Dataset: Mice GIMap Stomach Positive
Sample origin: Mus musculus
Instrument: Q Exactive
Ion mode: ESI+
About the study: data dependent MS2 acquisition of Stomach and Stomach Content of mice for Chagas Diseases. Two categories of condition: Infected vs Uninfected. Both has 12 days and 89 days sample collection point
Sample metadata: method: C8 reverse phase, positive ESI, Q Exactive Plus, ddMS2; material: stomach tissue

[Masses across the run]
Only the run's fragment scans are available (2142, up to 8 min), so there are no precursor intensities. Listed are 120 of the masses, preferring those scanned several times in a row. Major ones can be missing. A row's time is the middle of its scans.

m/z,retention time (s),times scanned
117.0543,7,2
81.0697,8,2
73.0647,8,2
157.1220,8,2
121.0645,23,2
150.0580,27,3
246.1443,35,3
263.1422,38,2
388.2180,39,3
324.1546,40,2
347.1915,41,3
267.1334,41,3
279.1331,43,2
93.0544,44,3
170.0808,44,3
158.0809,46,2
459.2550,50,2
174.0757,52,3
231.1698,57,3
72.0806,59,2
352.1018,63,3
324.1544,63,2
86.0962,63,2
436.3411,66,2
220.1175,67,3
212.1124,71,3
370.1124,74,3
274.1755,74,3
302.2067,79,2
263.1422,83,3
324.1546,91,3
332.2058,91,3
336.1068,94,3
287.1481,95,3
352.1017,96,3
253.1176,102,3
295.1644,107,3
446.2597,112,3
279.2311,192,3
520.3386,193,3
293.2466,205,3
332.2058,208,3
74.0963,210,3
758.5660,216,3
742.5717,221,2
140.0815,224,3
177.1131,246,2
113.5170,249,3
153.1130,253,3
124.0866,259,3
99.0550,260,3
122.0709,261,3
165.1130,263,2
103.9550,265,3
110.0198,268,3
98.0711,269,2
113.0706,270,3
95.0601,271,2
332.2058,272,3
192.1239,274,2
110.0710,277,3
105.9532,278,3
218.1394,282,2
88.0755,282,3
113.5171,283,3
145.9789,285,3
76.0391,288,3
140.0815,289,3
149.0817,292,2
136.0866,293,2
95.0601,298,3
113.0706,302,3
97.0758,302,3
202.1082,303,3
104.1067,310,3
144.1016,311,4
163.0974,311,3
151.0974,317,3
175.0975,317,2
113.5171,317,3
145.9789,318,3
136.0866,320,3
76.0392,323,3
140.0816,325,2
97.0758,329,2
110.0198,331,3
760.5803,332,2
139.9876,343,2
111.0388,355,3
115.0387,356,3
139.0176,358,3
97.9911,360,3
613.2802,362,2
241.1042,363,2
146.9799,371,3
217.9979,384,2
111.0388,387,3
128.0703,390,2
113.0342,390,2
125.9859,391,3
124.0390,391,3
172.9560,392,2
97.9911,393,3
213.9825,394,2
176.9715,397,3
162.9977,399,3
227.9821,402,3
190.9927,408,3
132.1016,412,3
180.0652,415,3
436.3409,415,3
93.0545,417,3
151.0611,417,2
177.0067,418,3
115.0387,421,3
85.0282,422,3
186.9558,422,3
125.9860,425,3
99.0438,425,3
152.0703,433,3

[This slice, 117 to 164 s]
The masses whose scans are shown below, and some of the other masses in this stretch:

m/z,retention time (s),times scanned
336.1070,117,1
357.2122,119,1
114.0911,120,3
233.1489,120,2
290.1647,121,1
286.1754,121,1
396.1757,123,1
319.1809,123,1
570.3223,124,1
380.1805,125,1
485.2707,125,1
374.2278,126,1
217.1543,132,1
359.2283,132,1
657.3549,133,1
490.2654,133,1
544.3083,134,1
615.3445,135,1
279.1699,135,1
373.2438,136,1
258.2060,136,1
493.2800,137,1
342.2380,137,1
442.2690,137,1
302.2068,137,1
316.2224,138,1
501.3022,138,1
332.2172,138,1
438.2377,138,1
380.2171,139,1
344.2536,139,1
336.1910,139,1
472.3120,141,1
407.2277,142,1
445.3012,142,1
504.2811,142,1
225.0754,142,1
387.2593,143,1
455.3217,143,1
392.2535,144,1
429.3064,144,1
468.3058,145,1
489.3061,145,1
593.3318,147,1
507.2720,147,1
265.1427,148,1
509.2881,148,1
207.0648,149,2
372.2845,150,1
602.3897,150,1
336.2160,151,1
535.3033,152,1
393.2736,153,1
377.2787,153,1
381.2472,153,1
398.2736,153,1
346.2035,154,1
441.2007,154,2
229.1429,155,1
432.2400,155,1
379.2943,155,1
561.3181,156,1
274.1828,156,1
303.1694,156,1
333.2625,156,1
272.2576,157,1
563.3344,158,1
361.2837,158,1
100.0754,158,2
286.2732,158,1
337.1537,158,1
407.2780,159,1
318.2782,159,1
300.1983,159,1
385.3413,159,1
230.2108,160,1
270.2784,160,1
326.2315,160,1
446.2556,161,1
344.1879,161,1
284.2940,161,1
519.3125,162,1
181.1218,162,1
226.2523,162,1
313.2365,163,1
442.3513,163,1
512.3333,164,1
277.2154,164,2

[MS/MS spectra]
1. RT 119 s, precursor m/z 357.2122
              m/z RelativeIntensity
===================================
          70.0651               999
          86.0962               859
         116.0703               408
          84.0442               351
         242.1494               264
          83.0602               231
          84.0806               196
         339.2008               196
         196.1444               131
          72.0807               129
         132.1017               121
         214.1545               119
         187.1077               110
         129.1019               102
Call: C16H29N4O5+; most likely C16H28N4O5 as [M+H]+. No structure assigned. Likely class: Carboxylic acids and derivatives.
Peaks:
m/z 70.0651 C4H8N+
m/z 72.0807 C4H10N+
m/z 83.0602 C4H7N2+
m/z 84.0442 C4H6NO+
m/z 84.0806 C5H10N+
m/z 86.0962 C5H12N+
m/z 116.0703 C5H10NO2+
m/z 129.1019 C6H13N2O+
m/z 132.1017 C6H14NO2+
m/z 187.1077 C8H15N2O3+
m/z 196.1444 C10H18N3O+
m/z 214.1545 C10H20N3O2+
m/z 242.1494 C11H20N3O3+
m/z 339.2008 C16H27N4O4+ (loss of H2O)
Chance of each structure for C16H28N4O5 [M+H]+:
0.11 Gln-Ile-Pro, CCC(C)C(NC(=O)C(N)CCC(N)=O)C(=O)N1CCCC1C(=O)O
0.08 Gln-Leu-Pro, CC(C)CC(NC(=O)C(N)CCC(N)=O)C(=O)N1CCCC1C(=O)O
0.81 something else

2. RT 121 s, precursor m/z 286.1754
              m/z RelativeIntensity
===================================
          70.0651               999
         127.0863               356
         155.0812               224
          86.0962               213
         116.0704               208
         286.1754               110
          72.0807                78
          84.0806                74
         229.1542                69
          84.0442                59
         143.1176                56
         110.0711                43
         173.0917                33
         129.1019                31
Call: C13H24N3O4+; most likely C13H23N3O4 as [M+H]+. No structure assigned.
Peaks:
m/z 70.0651 C4H8N+
m/z 72.0807 C4H10N+
m/z 84.0442 C4H6NO+
m/z 84.0806 C5H10N+
m/z 86.0962 C5H12N+
m/z 110.0711 C5H8N3+
m/z 116.0704 C5H10NO2+
m/z 127.0863 C6H11N2O+
m/z 143.1176 C7H15N2O+
m/z 155.0812 C7H11N2O2+
m/z 229.1542 C11H21N2O3+ (loss of C2H3NO)
m/z 286.1754 C13H24N3O4+ precursor
Chance of each structure for C13H23N3O4 [M+H]+:
0.16 Gly-Pro-Ile, CCC(C)C(NC(=O)C1CCCN1C(=O)CN)C(=O)O
0.10 Gly-Pro-Leu, CC(C)CC(NC(=O)C1CCCN1C(=O)CN)C(=O)O
0.74 something else

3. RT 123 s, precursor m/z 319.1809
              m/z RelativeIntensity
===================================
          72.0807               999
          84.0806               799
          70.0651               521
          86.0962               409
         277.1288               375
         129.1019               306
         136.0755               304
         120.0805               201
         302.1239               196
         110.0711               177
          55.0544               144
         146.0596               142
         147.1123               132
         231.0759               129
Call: Small ions: 147.1123 C6H15N2O2+, 136.0755 C8H10NO+, 129.1019 C6H13N2O+, 120.0805 C8H10N+, 110.0711 C5H8N3+, 86.0962 C5H12N+, 84.0806 C5H10N+, 72.0807 C4H10N+, 70.0651 C4H8N+, 55.0544 C4H7+. Often a marker: 136.0755 (tyrosine immonium), 120.0805 (phenylalanine immonium), 110.0711 (histidine immonium); isomers are possible. No formula scored well. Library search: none.

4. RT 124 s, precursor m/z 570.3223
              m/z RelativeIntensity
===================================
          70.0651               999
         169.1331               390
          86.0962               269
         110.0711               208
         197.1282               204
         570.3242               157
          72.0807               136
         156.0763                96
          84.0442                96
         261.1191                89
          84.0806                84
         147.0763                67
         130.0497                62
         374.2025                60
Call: C25H44N7O8+; most likely C25H43N7O8 as [M+H]+. No structure assigned. Likely class: Polypeptides.
Peaks:
m/z 70.0651 C4H8N+
m/z 72.0807 C4H10N+
m/z 84.0442 C4H6NO+
m/z 84.0806 C5H10N+
m/z 86.0962 C5H12N+
m/z 110.0711 C5H8N3+
m/z 130.0497 C5H8NO3+
m/z 147.0763 C5H11N2O3+
m/z 156.0763 C6H10N3O2+
m/z 169.1331 C9H17N2O+
m/z 197.1282 C10H17N2O2+
m/z 261.1191 C9H17N4O5+
m/z 374.2025 C15H28N5O6+
m/z 570.3242 C25H44N7O8+ precursor
Chance of each structure for C25H43N7O8 [M+H]+:
0.16 CCC(C)C(NC(=O)C(NC(=O)C1CCCN1)C(C)C)C(=O)NC(CC(N)=O)C(=O)NC(CCC(N)=O)C(=O)O (in silico)
0.84 something else

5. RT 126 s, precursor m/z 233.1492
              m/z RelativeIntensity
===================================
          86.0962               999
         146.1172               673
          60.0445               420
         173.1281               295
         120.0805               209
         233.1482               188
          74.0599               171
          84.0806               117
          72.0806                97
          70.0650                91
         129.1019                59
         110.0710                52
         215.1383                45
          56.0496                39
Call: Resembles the [M+H]+ spectrum of Ser-Ile (CCC(C)C(NC(=O)C(N)CO)C(=O)O, m/z 219.1339); the precursor differs by +CH2. That gives C10H20N2O4 ([M+H]+). Reads as one more CH2 (methylated form or homolog). The formula is firmer than the structure.
Peaks:
m/z 56.0496 C3H6N+
m/z 60.0445 C2H6NO+
m/z 70.0650 C4H8N+
m/z 72.0806 C4H10N+
m/z 74.0599 C3H8NO+
m/z 84.0806 C5H10N+
m/z 86.0962 C5H12N+
m/z 146.1172 C7H16NO2+ (loss of C3H5NO2)
m/z 173.1281 C8H17N2O2+ (loss of C2H4O2)
m/z 215.1383 C10H19N2O3+ (loss of H2O)
m/z 233.1482 C10H21N2O4+ precursor

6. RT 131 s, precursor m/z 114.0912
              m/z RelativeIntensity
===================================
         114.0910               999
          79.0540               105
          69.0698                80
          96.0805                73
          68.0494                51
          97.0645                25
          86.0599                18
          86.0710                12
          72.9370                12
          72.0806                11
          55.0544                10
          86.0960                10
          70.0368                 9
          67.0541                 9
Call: The ion is C6H12NO+.
Peaks:
m/z 55.0544 C4H7+ (loss of C2H5NO)
m/z 67.0541 C5H7+ (loss of CH5NO)
m/z 68.0494 C4H6N+ (loss of C2H6O)
m/z 69.0698 C5H9+ (loss of CH3NO)
m/z 72.0806 C4H10N+ (loss of C2H2O)
m/z 79.0540 C6H7+ (loss of H2O + NH3)
m/z 86.0599 C4H8NO+ (loss of C2H4)
m/z 86.0960 C5H12N+ (loss of CO)
m/z 96.0805 C6H10N+ (loss of H2O)
m/z 97.0645 C6H9O+ (loss of NH3)
m/z 114.0910 C6H12NO+ precursor

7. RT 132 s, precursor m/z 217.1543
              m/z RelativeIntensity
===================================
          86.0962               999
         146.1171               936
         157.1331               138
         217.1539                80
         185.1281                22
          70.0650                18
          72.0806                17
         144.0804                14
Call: C10H21N2O3+; most likely C10H20N2O3 as [M+H]+. No structure assigned. Likely class: Carboxylic acids and derivatives.
Peaks:
m/z 86.0962 C5H12N+
m/z 146.1171 C7H16NO2+ (loss of C3H5NO)
m/z 157.1331 C8H17N2O+ (loss of C2H4O2)
m/z 217.1539 C10H21N2O3+ precursor

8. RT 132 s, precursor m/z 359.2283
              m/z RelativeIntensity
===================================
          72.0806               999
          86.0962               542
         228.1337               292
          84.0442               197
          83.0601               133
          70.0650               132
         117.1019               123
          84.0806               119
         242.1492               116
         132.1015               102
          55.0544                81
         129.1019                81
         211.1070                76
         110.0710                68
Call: The ion is C16H31N4O5+.
Peaks:
m/z 55.0544 C4H7+
m/z 70.0650 C4H8N+
m/z 72.0806 C4H10N+
m/z 83.0601 C4H7N2+
m/z 84.0442 C4H6NO+
m/z 84.0806 C5H10N+
m/z 86.0962 C5H12N+
m/z 110.0710 C5H8N3+
m/z 117.1019 C5H13N2O+
m/z 129.1019 C6H13N2O+
m/z 132.1015 C6H14NO2+
m/z 211.1070 C10H15N2O3+
m/z 228.1337 C10H18N3O3+
m/z 242.1492 C11H20N3O3+

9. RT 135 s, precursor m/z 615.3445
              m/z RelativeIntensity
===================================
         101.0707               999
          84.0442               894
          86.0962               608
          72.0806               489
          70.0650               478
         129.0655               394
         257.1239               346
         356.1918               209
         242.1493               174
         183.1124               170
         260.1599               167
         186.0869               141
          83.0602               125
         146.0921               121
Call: Best ion formula, uncertain: C26H47N8O9+.
Peaks:
m/z 70.0650 C4H8N+
m/z 72.0806 C4H10N+
m/z 83.0602 C4H7N2+
m/z 84.0442 C4H6NO+
m/z 86.0962 C5H12N+
m/z 101.0707 C4H9N2O+
m/z 129.0655 C5H9N2O2+
m/z 146.0921 C5H12N3O2+
m/z 183.1124 C9H15N2O2+
m/z 186.0869 C7H12N3O3+
m/z 242.1493 C11H20N3O3+
m/z 257.1239 C10H17N4O4+
m/z 260.1599 C11H22N3O4+

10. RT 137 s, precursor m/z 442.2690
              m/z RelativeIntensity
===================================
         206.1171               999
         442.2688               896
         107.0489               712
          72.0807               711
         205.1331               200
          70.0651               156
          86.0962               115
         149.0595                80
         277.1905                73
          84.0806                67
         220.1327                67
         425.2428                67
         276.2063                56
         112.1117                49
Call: C25H36N3O4+; most likely C25H35N3O4 as [M+H]+. No structure assigned. Likely class: Phenols.
Peaks:
m/z 70.0651 C4H8N+
m/z 72.0807 C4H10N+
m/z 84.0806 C5H10N+
m/z 86.0962 C5H12N+
m/z 107.0489 C7H7O+
m/z 112.1117 C7H14N+
m/z 149.0595 C9H9O2+
m/z 205.1331 C12H17N2O+
m/z 206.1171 C12H16NO2+
m/z 220.1327 C13H18NO2+
m/z 276.2063 C16H26N3O+
m/z 277.1905 C16H25N2O2+
m/z 425.2428 C25H33N2O4+ (loss of NH3)
m/z 442.2688 C25H36N3O4+ precursor
Chance of each structure for C25H35N3O4 [M+H]+:
0.17 NCCCCN(CCCNC(=O)CCc1ccc(O)cc1)C(=O)CCc1ccc(O)cc1 (in silico)
0.03 O=C(CCc1ccc(O)cc1)NCCCCNCCCNC(=O)CCc1ccc(O)cc1 (in silico)
0.80 something else

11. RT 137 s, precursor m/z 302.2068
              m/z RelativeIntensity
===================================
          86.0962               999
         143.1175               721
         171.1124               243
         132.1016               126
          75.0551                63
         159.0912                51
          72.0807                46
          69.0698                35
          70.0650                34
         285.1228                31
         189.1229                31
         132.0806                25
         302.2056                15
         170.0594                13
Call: C14H28N3O4+; most likely C14H27N3O4 as [M+H]+. No structure assigned.
Peaks:
m/z 72.0807 C4H10N+
m/z 75.0551 C2H7N2O+
m/z 86.0962 C5H12N+
m/z 132.1016 C6H14NO2+
m/z 143.1175 C7H15N2O+
m/z 159.0912 C10H11N2+
m/z 171.1124 C8H15N2O2+
m/z 302.2056 C14H28N3O4+ precursor
Chance of each structure for C14H27N3O4 [M+H]+:
0.13 CC(C)CC(N)C(=O)NCC(=O)NC(CC(C)C)C(=O)O
0.08 Leu-Gly-Ile, CCC(C)C(NC(=O)CNC(=O)C(N)CC(C)C)C(=O)O
0.07 Ile-Gly-Leu, CCC(C)C(N)C(=O)NCC(=O)NC(CC(C)C)C(=O)O
0.05 Ile-Gly-Ile, CCC(C)C(N)C(=O)NCC(=O)NC(C(=O)O)C(C)CC
0.67 something else

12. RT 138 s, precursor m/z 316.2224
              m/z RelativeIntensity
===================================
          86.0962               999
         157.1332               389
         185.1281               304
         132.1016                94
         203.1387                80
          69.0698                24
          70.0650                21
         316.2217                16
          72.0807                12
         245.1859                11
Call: C15H30N3O4+; most likely C15H29N3O4 as [M+H]+. No structure assigned.
Peaks:
m/z 86.0962 C5H12N+
m/z 132.1016 C6H14NO2+
m/z 157.1332 C8H17N2O+
m/z 185.1281 C9H17N2O2+
m/z 203.1387 C9H19N2O3+
m/z 316.2217 C15H30N3O4+ precursor
Chance of each structure for C15H29N3O4 [M+H]+:
0.13 Leu-Ala-Leu, CC(C)CC(N)C(=O)NC(C)C(=O)NC(CC(C)C)C(=O)O
0.87 something else

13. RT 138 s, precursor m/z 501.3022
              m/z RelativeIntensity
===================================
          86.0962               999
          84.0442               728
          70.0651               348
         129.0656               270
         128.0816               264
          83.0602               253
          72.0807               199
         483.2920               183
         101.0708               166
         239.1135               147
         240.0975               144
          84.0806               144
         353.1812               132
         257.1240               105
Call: C22H41N6O7+; most likely C22H40N6O7 as [M+H]+. No structure assigned. Likely class: Polypeptides.
Peaks:
m/z 70.0651 C4H8N+
m/z 72.0807 C4H10N+
m/z 83.0602 C4H7N2+
m/z 84.0442 C4H6NO+
m/z 84.0806 C5H10N+
m/z 86.0962 C5H12N+
m/z 101.0708 C4H9N2O+
m/z 128.0816 C5H10N3O+
m/z 129.0656 C5H9N2O2+
m/z 239.1135 C10H15N4O3+
m/z 240.0975 C10H14N3O4+
m/z 257.1240 C10H17N4O4+
m/z 353.1812 C16H25N4O5+
m/z 483.2920 C22H39N6O6+ (loss of H2O)

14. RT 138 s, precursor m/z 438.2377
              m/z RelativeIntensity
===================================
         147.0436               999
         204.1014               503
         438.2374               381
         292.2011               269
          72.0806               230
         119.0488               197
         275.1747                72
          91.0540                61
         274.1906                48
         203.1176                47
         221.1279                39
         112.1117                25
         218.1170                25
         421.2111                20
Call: C25H31N3O4, [M+H]+: Dicoumaroyl Spermidine or an isomer (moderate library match). O=C(C=Cc1ccc(O)cc1)NCCCCNCCCNC(=O)C=Cc1ccc(O)cc1. (Benzene and substituted derivatives).
Peaks:
m/z 72.0806 C4H10N+
m/z 119.0488 C8H7O+
m/z 147.0436 C9H7O2+
m/z 203.1176 C12H15N2O+
m/z 204.1014 C12H14NO2+
m/z 221.1279 C12H17N2O2+
m/z 274.1906 C16H24N3O+
m/z 275.1747 C16H23N2O2+
m/z 292.2011 C16H26N3O2+
m/z 421.2111 C25H29N2O4+ (loss of NH3)
m/z 438.2374 C25H32N3O4+ precursor

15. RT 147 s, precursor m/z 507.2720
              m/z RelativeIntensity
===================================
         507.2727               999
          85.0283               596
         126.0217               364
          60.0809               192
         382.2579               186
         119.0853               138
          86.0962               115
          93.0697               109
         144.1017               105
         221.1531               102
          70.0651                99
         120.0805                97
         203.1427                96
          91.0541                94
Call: C23H43N2O8S+; most likely C23H42N2O8S as [M+H]+. No structure assigned.
Peaks:
m/z 60.0809 C3H10N+
m/z 70.0651 C4H8N+
m/z 85.0283 C4H5O2+
m/z 86.0962 C5H12N+
m/z 91.0541 C7H7+
m/z 93.0697 C7H9+
m/z 119.0853 C9H11+
m/z 120.0805 C8H10N+
m/z 126.0217 C2H8NO3S+
m/z 144.1017 C7H14NO2+
m/z 203.1427 C14H19O+
m/z 221.1531 C14H21O2+
m/z 382.2579 C21H36NO5+
m/z 507.2727 C23H43N2O8S+ precursor
Chance of each structure for C23H42N2O8S [M+H]+:
0.11 C[N+](C)(C)CC(CC(=O)[O-])OC(=O)CCCCCCCC=CCCCC(=O)NCCS(=O)(=O)O (in silico)
0.89 something else

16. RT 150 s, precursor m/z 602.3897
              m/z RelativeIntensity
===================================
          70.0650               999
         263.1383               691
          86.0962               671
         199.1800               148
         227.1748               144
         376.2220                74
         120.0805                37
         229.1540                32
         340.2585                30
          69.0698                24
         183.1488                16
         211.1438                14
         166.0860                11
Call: C32H52N5O6+; most likely C32H51N5O6 as [M+H]+. No structure assigned. Likely class: Polypeptides.
Peaks:
m/z 70.0650 C4H8N+
m/z 86.0962 C5H12N+
m/z 199.1800 C11H23N2O+
m/z 227.1748 C12H23N2O2+
m/z 263.1383 C14H19N2O3+
m/z 376.2220 C20H30N3O4+

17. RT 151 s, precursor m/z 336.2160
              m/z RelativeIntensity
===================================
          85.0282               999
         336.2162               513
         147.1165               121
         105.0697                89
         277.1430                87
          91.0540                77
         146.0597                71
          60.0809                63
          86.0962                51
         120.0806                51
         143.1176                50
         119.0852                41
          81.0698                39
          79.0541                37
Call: The ion is C19H30NO4+. Likely class: Fatty Acyls.
Peaks:
m/z 60.0809 C3H10N+
m/z 85.0282 C4H5O2+
m/z 86.0962 C5H12N+
m/z 91.0540 C7H7+
m/z 105.0697 C8H9+
m/z 119.0852 C9H11+
m/z 120.0806 C8H10N+
m/z 146.0597 C9H8NO+
m/z 147.1165 C11H15+
m/z 277.1430 C16H21O4+ (loss of C3H9N)
m/z 336.2162 C19H30NO4+ precursor

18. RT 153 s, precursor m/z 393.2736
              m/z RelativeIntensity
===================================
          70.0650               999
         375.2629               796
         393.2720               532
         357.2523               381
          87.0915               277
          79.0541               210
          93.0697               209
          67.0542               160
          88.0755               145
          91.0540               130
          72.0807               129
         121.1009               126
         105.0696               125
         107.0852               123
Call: C22H37N2O4+; most likely C22H36N2O4 as [M+H]+. No structure assigned.
Peaks:
m/z 67.0542 C5H7+
m/z 70.0650 C4H8N+
m/z 72.0807 C4H10N+
m/z 79.0541 C6H7+
m/z 87.0915 C4H11N2+
m/z 88.0755 C4H10NO+
m/z 91.0540 C7H7+
m/z 93.0697 C7H9+
m/z 105.0696 C8H9+
m/z 107.0852 C8H11+
m/z 121.1009 C9H13+
m/z 357.2523 C22H33N2O2+ (loss of 2 H2O)
m/z 375.2629 C22H35N2O3+ (loss of H2O)
m/z 393.2720 C22H37N2O4+ precursor

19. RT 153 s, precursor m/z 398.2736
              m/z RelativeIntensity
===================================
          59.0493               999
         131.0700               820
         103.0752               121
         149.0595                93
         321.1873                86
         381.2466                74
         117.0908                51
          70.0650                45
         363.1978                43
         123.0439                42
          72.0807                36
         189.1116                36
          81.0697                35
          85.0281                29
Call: C18H40NO8+; most likely C18H36O8 as [M+NH4]+. No structure assigned. Likely class: Organooxygen compounds.
Peaks:
m/z 59.0493 C3H7O+
m/z 103.0752 C5H11O2+
m/z 117.0908 C6H13O2+
m/z 123.0439 C7H7O2+
m/z 131.0700 C6H11O3+
m/z 149.0595 C9H9O2+
m/z 381.2466 C18H37O8+ (loss of NH3)
Chance of each structure for C18H36O8 [M+NH4]+:
0.20 CC(O)COC(C)COC(C)COC(C)COC(C)COC(C)C(=O)O (in silico)
0.03 CC(O)COC(C)COC(C)COC(C)C(=O)OC(C)COC(C)CO
0.77 something else

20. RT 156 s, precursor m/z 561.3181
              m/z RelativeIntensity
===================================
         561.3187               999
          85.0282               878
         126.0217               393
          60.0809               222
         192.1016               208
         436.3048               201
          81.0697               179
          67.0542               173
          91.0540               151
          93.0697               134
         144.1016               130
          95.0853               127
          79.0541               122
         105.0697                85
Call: Small ions: 144.1016 C7H14NO2+, 105.0697 C8H9+, 95.0853 C7H11+, 93.0697 C7H9+, 91.0540 C7H7+, 85.0282 C4H5O2+, 81.0697 C6H9+, 79.0541 C6H7+, 67.0542 C5H7+, 60.0809 C3H10N+. Often a marker: 91.0540 (benzyl or tropylium), 85.0282 (the acylcarnitine marker); isomers are possible. Candidate ion formulas, none certain: C27H49N2O8S+, score 0.08. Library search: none.

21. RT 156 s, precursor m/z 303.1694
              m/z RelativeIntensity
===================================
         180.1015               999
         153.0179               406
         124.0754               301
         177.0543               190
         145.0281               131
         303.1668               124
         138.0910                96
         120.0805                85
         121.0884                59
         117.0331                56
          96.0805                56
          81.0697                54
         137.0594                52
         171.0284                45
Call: The ion is C17H23N2O3+.
Peaks:
m/z 81.0697 C6H9+
m/z 96.0805 C6H10N+
m/z 117.0331 C8H5O+
m/z 120.0805 C8H10N+
m/z 124.0754 C7H10NO+
m/z 137.0594 C8H9O2+
m/z 138.0910 C8H12NO+
m/z 145.0281 C9H5O2+
m/z 177.0543 C10H9O3+
m/z 180.1015 C10H14NO2+
m/z 303.1668 C17H23N2O3+ precursor

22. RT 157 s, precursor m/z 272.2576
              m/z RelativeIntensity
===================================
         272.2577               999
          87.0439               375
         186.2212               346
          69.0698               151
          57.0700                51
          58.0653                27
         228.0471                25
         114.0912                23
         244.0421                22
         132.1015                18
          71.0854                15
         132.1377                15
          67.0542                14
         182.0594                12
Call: [M]+ of C16H34NO2; probably 3-carboxypropyl-decyl-dimethylazanium, CCCCCCCCCC[N+](C)(C)CCCC(=O)O or a near isomer. Likely class: Fatty Acyls.
Peaks:
m/z 57.0700 C4H9+
m/z 58.0653 C3H8N+
m/z 69.0698 C5H9+
m/z 71.0854 C5H11+
m/z 87.0439 C4H7O2+
m/z 114.0912 C6H12NO+
m/z 132.1015 C6H14NO2+
m/z 186.2212 C12H28N+ (loss of C4H6O2)
m/z 272.2577 C16H34NO2+ precursor

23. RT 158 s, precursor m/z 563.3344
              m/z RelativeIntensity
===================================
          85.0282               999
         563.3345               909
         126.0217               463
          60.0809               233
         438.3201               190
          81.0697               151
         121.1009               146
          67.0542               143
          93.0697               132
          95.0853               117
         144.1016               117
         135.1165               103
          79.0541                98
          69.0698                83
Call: C27H51N2O8S+; most likely C27H50N2O8S as [M+H]+. No structure assigned.
Peaks:
m/z 60.0809 C3H10N+
m/z 67.0542 C5H7+
m/z 69.0698 C5H9+
m/z 79.0541 C6H7+
m/z 81.0697 C6H9+
m/z 85.0282 C4H5O2+
m/z 93.0697 C7H9+
m/z 95.0853 C7H11+
m/z 121.1009 C9H13+
m/z 126.0217 C2H8NO3S+
m/z 135.1165 C10H15+
m/z 144.1016 C7H14NO2+
m/z 438.3201 C25H44NO5+
m/z 563.3345 C27H51N2O8S+ precursor
Chance of each structure for C27H50N2O8S [M+H]+:
0.19 C[N+](C)(C)CC(CC(=O)[O-])OC(=O)CCCCCCCC=CCCCCCCCC(=O)NCCS(=O)(=O)O (in silico)
0.81 something else

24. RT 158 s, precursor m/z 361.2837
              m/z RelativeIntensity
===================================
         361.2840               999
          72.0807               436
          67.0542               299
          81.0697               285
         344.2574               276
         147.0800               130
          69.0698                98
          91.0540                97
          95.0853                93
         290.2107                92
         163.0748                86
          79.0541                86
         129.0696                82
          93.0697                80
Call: Best ion formula, uncertain: C22H37N2O2+.
Peaks:
m/z 67.0542 C5H7+
m/z 69.0698 C5H9+
m/z 72.0807 C4H10N+
m/z 79.0541 C6H7+
m/z 81.0697 C6H9+
m/z 91.0540 C7H7+
m/z 93.0697 C7H9+
m/z 95.0853 C7H11+
m/z 129.0696 C10H9+
m/z 147.0800 C10H11O+
m/z 163.0748 C10H11O2+
m/z 290.2107 C18H28NO2+ (loss of C4H9N)
m/z 344.2574 C22H34NO2+ (loss of NH3)
m/z 361.2840 C22H37N2O2+ precursor

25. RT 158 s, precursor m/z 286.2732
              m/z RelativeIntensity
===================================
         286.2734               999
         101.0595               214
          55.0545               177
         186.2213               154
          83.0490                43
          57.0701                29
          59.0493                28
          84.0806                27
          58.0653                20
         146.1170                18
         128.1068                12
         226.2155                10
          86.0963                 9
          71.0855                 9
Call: C17H36NO2+; most likely C17H36NO2 as [M]+. No structure assigned. Likely class: Fatty Acyls.
Peaks:
m/z 55.0545 C4H7+
m/z 57.0701 C4H9+
m/z 58.0653 C3H8N+
m/z 59.0493 C3H7O+
m/z 71.0855 C5H11+
m/z 83.0490 C5H7O+
m/z 84.0806 C5H10N+
m/z 86.0963 C5H12N+
m/z 101.0595 C5H9O2+
m/z 128.1068 C7H14NO+
m/z 146.1170 C7H16NO2+
m/z 186.2213 C12H28N+
m/z 226.2155 C14H28NO+ (loss of C3H8O)
m/z 286.2734 C17H36NO2+ precursor
Chance of each structure for C17H36NO2 [M]+:
0.23 CCCCCCCCCC[N+](C)(C)CCCCC(=O)O (in silico)
0.77 something else

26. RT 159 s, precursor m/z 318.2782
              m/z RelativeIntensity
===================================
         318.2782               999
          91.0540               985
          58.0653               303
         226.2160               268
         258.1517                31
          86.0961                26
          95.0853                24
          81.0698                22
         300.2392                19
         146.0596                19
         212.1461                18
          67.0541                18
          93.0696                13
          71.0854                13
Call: C21H36NO+; most likely C21H36NO as [M]+. No structure assigned. Likely class: Benzene and substituted derivatives.
Peaks:
m/z 58.0653 C3H8N+
m/z 91.0540 C7H7+
m/z 226.2160 C14H28NO+ (loss of C7H8)
m/z 318.2782 C21H36NO+ precursor
Chance of each structure for C21H36NO [M]+:
0.23 CC(=O)CCCCCCCCCC[N+](C)(C)Cc1ccccc1 (in silico)
0.77 something else

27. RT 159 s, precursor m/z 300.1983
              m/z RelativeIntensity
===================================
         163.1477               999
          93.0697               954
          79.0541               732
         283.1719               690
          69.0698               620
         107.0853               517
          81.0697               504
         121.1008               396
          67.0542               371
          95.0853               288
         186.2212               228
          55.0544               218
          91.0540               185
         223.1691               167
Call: The ion is C16H30NO2S+.
Peaks:
m/z 55.0544 C4H7+
m/z 67.0542 C5H7+
m/z 69.0698 C5H9+
m/z 79.0541 C6H7+
m/z 81.0697 C6H9+
m/z 91.0540 C7H7+
m/z 93.0697 C7H9+
m/z 95.0853 C7H11+
m/z 107.0853 C8H11+
m/z 121.1008 C9H13+
m/z 163.1477 C12H19+
m/z 186.2212 C12H28N+
m/z 223.1691 C14H23O2+ (loss of C2H7NS)
m/z 283.1719 C16H27O2S+ (loss of NH3)

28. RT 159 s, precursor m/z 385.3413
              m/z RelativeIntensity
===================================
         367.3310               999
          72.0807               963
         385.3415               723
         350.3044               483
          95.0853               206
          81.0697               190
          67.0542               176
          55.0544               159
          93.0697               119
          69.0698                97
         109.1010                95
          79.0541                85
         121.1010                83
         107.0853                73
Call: C22H45N2O3+; most likely C22H44N2O3 as [M+H]+. No structure assigned. Likely class: Fatty Acyls.
Peaks:
m/z 55.0544 C4H7+
m/z 67.0542 C5H7+
m/z 69.0698 C5H9+
m/z 72.0807 C4H10N+
m/z 79.0541 C6H7+
m/z 81.0697 C6H9+
m/z 93.0697 C7H9+
m/z 95.0853 C7H11+
m/z 107.0853 C8H11+
m/z 109.1010 C8H13+
m/z 121.1010 C9H13+
m/z 350.3044 C22H40NO2+ (loss of H2O + NH3)
m/z 367.3310 C22H43N2O2+ (loss of H2O)
m/z 385.3415 C22H45N2O3+ precursor

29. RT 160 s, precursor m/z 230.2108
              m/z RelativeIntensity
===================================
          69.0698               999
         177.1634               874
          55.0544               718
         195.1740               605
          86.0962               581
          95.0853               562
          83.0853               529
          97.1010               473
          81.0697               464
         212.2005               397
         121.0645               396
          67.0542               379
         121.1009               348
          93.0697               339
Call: The ion is C13H28NO2+. Likely class: Fatty Acyls.
Peaks:
m/z 55.0544 C4H7+
m/z 67.0542 C5H7+
m/z 69.0698 C5H9+
m/z 81.0697 C6H9+
m/z 83.0853 C6H11+
m/z 86.0962 C5H12N+
m/z 93.0697 C7H9+
m/z 95.0853 C7H11+
m/z 97.1010 C7H13+
m/z 121.1009 C9H13+
m/z 177.1634 C13H21+ (loss of 2 H2O + NH3)
m/z 195.1740 C13H23O+ (loss of H2O + NH3)
m/z 212.2005 C13H26NO+ (loss of H2O)

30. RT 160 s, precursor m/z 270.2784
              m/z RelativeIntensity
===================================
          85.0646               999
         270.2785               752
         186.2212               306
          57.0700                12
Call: The ion is C17H36NO+. Possibly formed in the source.
Peaks:
m/z 85.0646 C5H9O+
m/z 186.2212 C12H28N+ (loss of C5H8O)
m/z 270.2785 C17H36NO+ precursor

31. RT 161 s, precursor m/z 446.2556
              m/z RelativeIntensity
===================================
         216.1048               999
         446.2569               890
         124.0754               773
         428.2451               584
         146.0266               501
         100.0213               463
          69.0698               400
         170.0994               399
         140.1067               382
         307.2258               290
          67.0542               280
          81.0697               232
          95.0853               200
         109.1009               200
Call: Best ion formula, uncertain: C22H40NO6S+.
Peaks:
m/z 67.0542 C5H7+
m/z 69.0698 C5H9+
m/z 81.0697 C6H9+
m/z 95.0853 C7H11+
m/z 100.0213 C4H6NS+
m/z 109.1009 C8H13+
m/z 124.0754 C7H10NO+
m/z 140.1067 C8H14NO+
m/z 146.0266 C5H8NO2S+
m/z 170.0994 C9H16NS+
m/z 216.1048 C10H18NO2S+
m/z 307.2258 C19H31O3+
m/z 428.2451 C22H38NO5S+ (loss of H2O)
m/z 446.2569 C22H40NO6S+ precursor

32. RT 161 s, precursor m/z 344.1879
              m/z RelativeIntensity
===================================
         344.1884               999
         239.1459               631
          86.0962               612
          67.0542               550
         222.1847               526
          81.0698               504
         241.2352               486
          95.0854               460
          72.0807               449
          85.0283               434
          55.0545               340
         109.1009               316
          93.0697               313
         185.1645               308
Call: Ion C17H30NO4S+; neutral C17H29NO4S, RDBE 4; structure open.
Peaks:
m/z 55.0545 C4H7+
m/z 67.0542 C5H7+
m/z 72.0807 C4H10N+
m/z 81.0698 C6H9+
m/z 85.0283 C4H5O2+
m/z 86.0962 C5H12N+
m/z 93.0697 C7H9+
m/z 95.0854 C7H11+
m/z 109.1009 C8H13+
m/z 222.1847 C14H24NO+
m/z 239.1459 C14H23OS+
m/z 344.1884 C17H30NO4S+ precursor

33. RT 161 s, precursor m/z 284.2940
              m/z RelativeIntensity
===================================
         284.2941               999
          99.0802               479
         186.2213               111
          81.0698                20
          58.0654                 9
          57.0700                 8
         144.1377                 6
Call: C18H38NO+; most likely C18H37NO as [M+H]+. No structure assigned.
Peaks:
m/z 81.0698 C6H9+
m/z 99.0802 C6H11O+
m/z 186.2213 C12H28N+ (loss of C6H10O)
m/z 284.2941 C18H38NO+ precursor

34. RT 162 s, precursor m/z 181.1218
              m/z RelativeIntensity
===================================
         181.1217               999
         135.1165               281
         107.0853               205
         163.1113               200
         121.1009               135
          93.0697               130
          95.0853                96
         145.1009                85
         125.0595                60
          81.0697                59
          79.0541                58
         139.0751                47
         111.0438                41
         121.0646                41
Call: Neutral formula C11H16O2 ([M+H]+); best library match Dihydroactinidiolide, SMILES CC1(C)CCCC2(C)OC(=O)C=C12. Compound class: Organoheterocyclic compounds / Benzofurans.
Peaks:
m/z 79.0541 C6H7+
m/z 81.0697 C6H9+
m/z 93.0697 C7H9+ (loss of C4H8O2)
m/z 95.0853 C7H11+ (loss of C4H6O2)
m/z 107.0853 C8H11+ (loss of C3H6O2)
m/z 111.0438 C6H7O2+ (loss of C5H10)
m/z 121.0646 C8H9O+ (loss of C3H8O)
m/z 121.1009 C9H13+ (loss of C2H4O2)
m/z 125.0595 C7H9O2+ (loss of C4H8)
m/z 135.1165 C10H15+ (loss of CH2O2)
m/z 139.0751 C8H11O2+ (loss of C3H6)
m/z 145.1009 C11H13+ (loss of 2 H2O)
m/z 163.1113 C11H15O+ (loss of H2O)
m/z 181.1217 C11H17O2+ precursor

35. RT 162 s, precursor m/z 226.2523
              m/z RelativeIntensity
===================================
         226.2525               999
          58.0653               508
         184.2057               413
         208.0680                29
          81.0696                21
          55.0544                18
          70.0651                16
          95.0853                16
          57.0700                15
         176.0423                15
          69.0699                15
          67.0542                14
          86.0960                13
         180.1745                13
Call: The ion is C15H32N+. Likely class: Organonitrogen compounds.
Peaks:
m/z 58.0653 C3H8N+
m/z 81.0696 C6H9+
m/z 184.2057 C12H26N+ (loss of C3H6)
m/z 226.2525 C15H32N+ precursor
Chance of each structure for C15H32N [M]+:
0.26 decyl-dimethyl-prop-2-enylazanium, C=CC[N+](C)(C)CCCCCCCCCC
0.74 something else

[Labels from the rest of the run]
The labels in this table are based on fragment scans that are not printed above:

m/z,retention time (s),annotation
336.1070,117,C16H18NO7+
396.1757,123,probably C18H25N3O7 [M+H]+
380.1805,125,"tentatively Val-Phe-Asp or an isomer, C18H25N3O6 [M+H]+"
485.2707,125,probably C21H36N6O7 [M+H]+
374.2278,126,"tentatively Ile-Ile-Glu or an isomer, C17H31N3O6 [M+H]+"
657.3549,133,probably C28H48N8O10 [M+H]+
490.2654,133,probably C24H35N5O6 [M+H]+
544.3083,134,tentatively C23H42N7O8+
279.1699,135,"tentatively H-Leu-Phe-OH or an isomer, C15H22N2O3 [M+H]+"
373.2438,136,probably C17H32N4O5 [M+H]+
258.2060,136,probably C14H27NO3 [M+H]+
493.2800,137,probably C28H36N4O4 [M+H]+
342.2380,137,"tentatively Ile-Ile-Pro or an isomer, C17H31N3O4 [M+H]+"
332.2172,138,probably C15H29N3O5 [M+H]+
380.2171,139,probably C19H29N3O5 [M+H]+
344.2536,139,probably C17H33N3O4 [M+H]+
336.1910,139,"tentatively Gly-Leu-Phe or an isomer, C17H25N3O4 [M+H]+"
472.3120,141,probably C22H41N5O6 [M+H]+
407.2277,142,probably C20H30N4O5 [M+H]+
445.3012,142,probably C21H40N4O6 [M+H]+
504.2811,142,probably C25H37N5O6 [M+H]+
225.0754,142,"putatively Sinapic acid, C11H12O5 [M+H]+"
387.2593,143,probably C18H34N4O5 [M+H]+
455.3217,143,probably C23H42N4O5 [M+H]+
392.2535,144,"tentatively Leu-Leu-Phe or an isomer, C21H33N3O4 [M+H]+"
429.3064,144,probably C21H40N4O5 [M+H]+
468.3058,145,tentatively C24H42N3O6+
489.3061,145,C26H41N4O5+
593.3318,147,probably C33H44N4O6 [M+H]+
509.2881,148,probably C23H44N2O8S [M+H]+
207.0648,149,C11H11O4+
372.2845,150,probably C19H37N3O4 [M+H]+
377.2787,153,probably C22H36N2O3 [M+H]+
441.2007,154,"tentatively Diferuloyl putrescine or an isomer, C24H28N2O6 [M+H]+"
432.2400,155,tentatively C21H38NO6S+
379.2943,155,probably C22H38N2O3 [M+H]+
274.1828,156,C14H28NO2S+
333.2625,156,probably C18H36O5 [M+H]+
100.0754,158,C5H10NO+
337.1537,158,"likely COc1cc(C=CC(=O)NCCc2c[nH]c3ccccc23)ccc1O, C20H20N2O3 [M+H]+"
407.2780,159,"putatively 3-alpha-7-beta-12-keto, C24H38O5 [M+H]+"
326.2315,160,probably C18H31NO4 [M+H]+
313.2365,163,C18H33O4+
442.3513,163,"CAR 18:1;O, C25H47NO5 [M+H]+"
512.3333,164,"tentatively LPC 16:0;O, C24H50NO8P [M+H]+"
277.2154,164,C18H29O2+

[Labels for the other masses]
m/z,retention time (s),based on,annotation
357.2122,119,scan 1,probably C16H28N4O5 [M+H]+
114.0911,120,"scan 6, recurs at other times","C6H12NO+ (perhaps background, or a peak's tail)"
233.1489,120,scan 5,probably C10H20N2O4 [M+H]+
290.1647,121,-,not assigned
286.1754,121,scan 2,probably C13H23N3O4 [M+H]+
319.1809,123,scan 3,not assigned
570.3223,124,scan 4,probably C25H43N7O8 [M+H]+
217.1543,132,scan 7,probably C10H20N2O3 [M+H]+
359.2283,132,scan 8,C16H31N4O5+
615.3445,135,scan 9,tentatively C26H47N8O9+
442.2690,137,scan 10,probably C25H35N3O4 [M+H]+
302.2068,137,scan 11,probably C14H27N3O4 [M+H]+
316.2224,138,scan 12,probably C15H29N3O4 [M+H]+
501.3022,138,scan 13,probably C22H40N6O7 [M+H]+
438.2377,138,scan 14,"tentatively Dicoumaroyl Spermidine or an isomer, C25H31N3O4 [M+H]+"
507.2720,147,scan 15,probably C23H42N2O8S [M+H]+
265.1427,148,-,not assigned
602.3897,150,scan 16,probably C32H51N5O6 [M+H]+
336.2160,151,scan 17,C19H30NO4+
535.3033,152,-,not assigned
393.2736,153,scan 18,probably C22H36N2O4 [M+H]+
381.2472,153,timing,probably [M+H]+ of the molecule that gives 398.2736 (C18H36O8)
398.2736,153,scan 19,probably C18H36O8 [M+NH4]+
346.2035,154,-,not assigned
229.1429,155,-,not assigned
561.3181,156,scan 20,not assigned
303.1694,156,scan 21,C17H23N2O3+
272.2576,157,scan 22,"likely 3-carboxypropyl-decyl-dimethylazanium or an isomer, C16H34NO2 [M]+, usually a lab contaminant"
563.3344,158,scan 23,probably C27H50N2O8S [M+H]+
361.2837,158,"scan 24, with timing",probably [M+H-H2O]+ of the molecule that gives 379.2943 (C22H38N2O3)
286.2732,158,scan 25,probably C17H36NO2 [M]+
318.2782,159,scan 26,probably C21H36NO [M]+
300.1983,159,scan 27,C16H30NO2S+
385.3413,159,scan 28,probably C22H44N2O3 [M+H]+
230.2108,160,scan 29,C13H28NO2+
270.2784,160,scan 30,C17H36NO+
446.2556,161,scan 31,tentatively C22H40NO6S+
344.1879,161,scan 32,C17H30NO4S+
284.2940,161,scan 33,probably C18H37NO [M+H]+
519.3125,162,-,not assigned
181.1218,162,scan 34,"putatively Dihydroactinidiolide, C11H16O2 [M+H]+"
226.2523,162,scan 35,C15H32N+

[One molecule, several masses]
- At 153 s, 2 masses probably come from one molecule, C18H36O8: 398.2736 [M+NH4]+ and 381.2472 [M+H]+.
- At 155 s, 2 masses probably come from one molecule, C22H38N2O3: 379.2943 [M+H]+ and 361.2837 [M+H-H2O]+.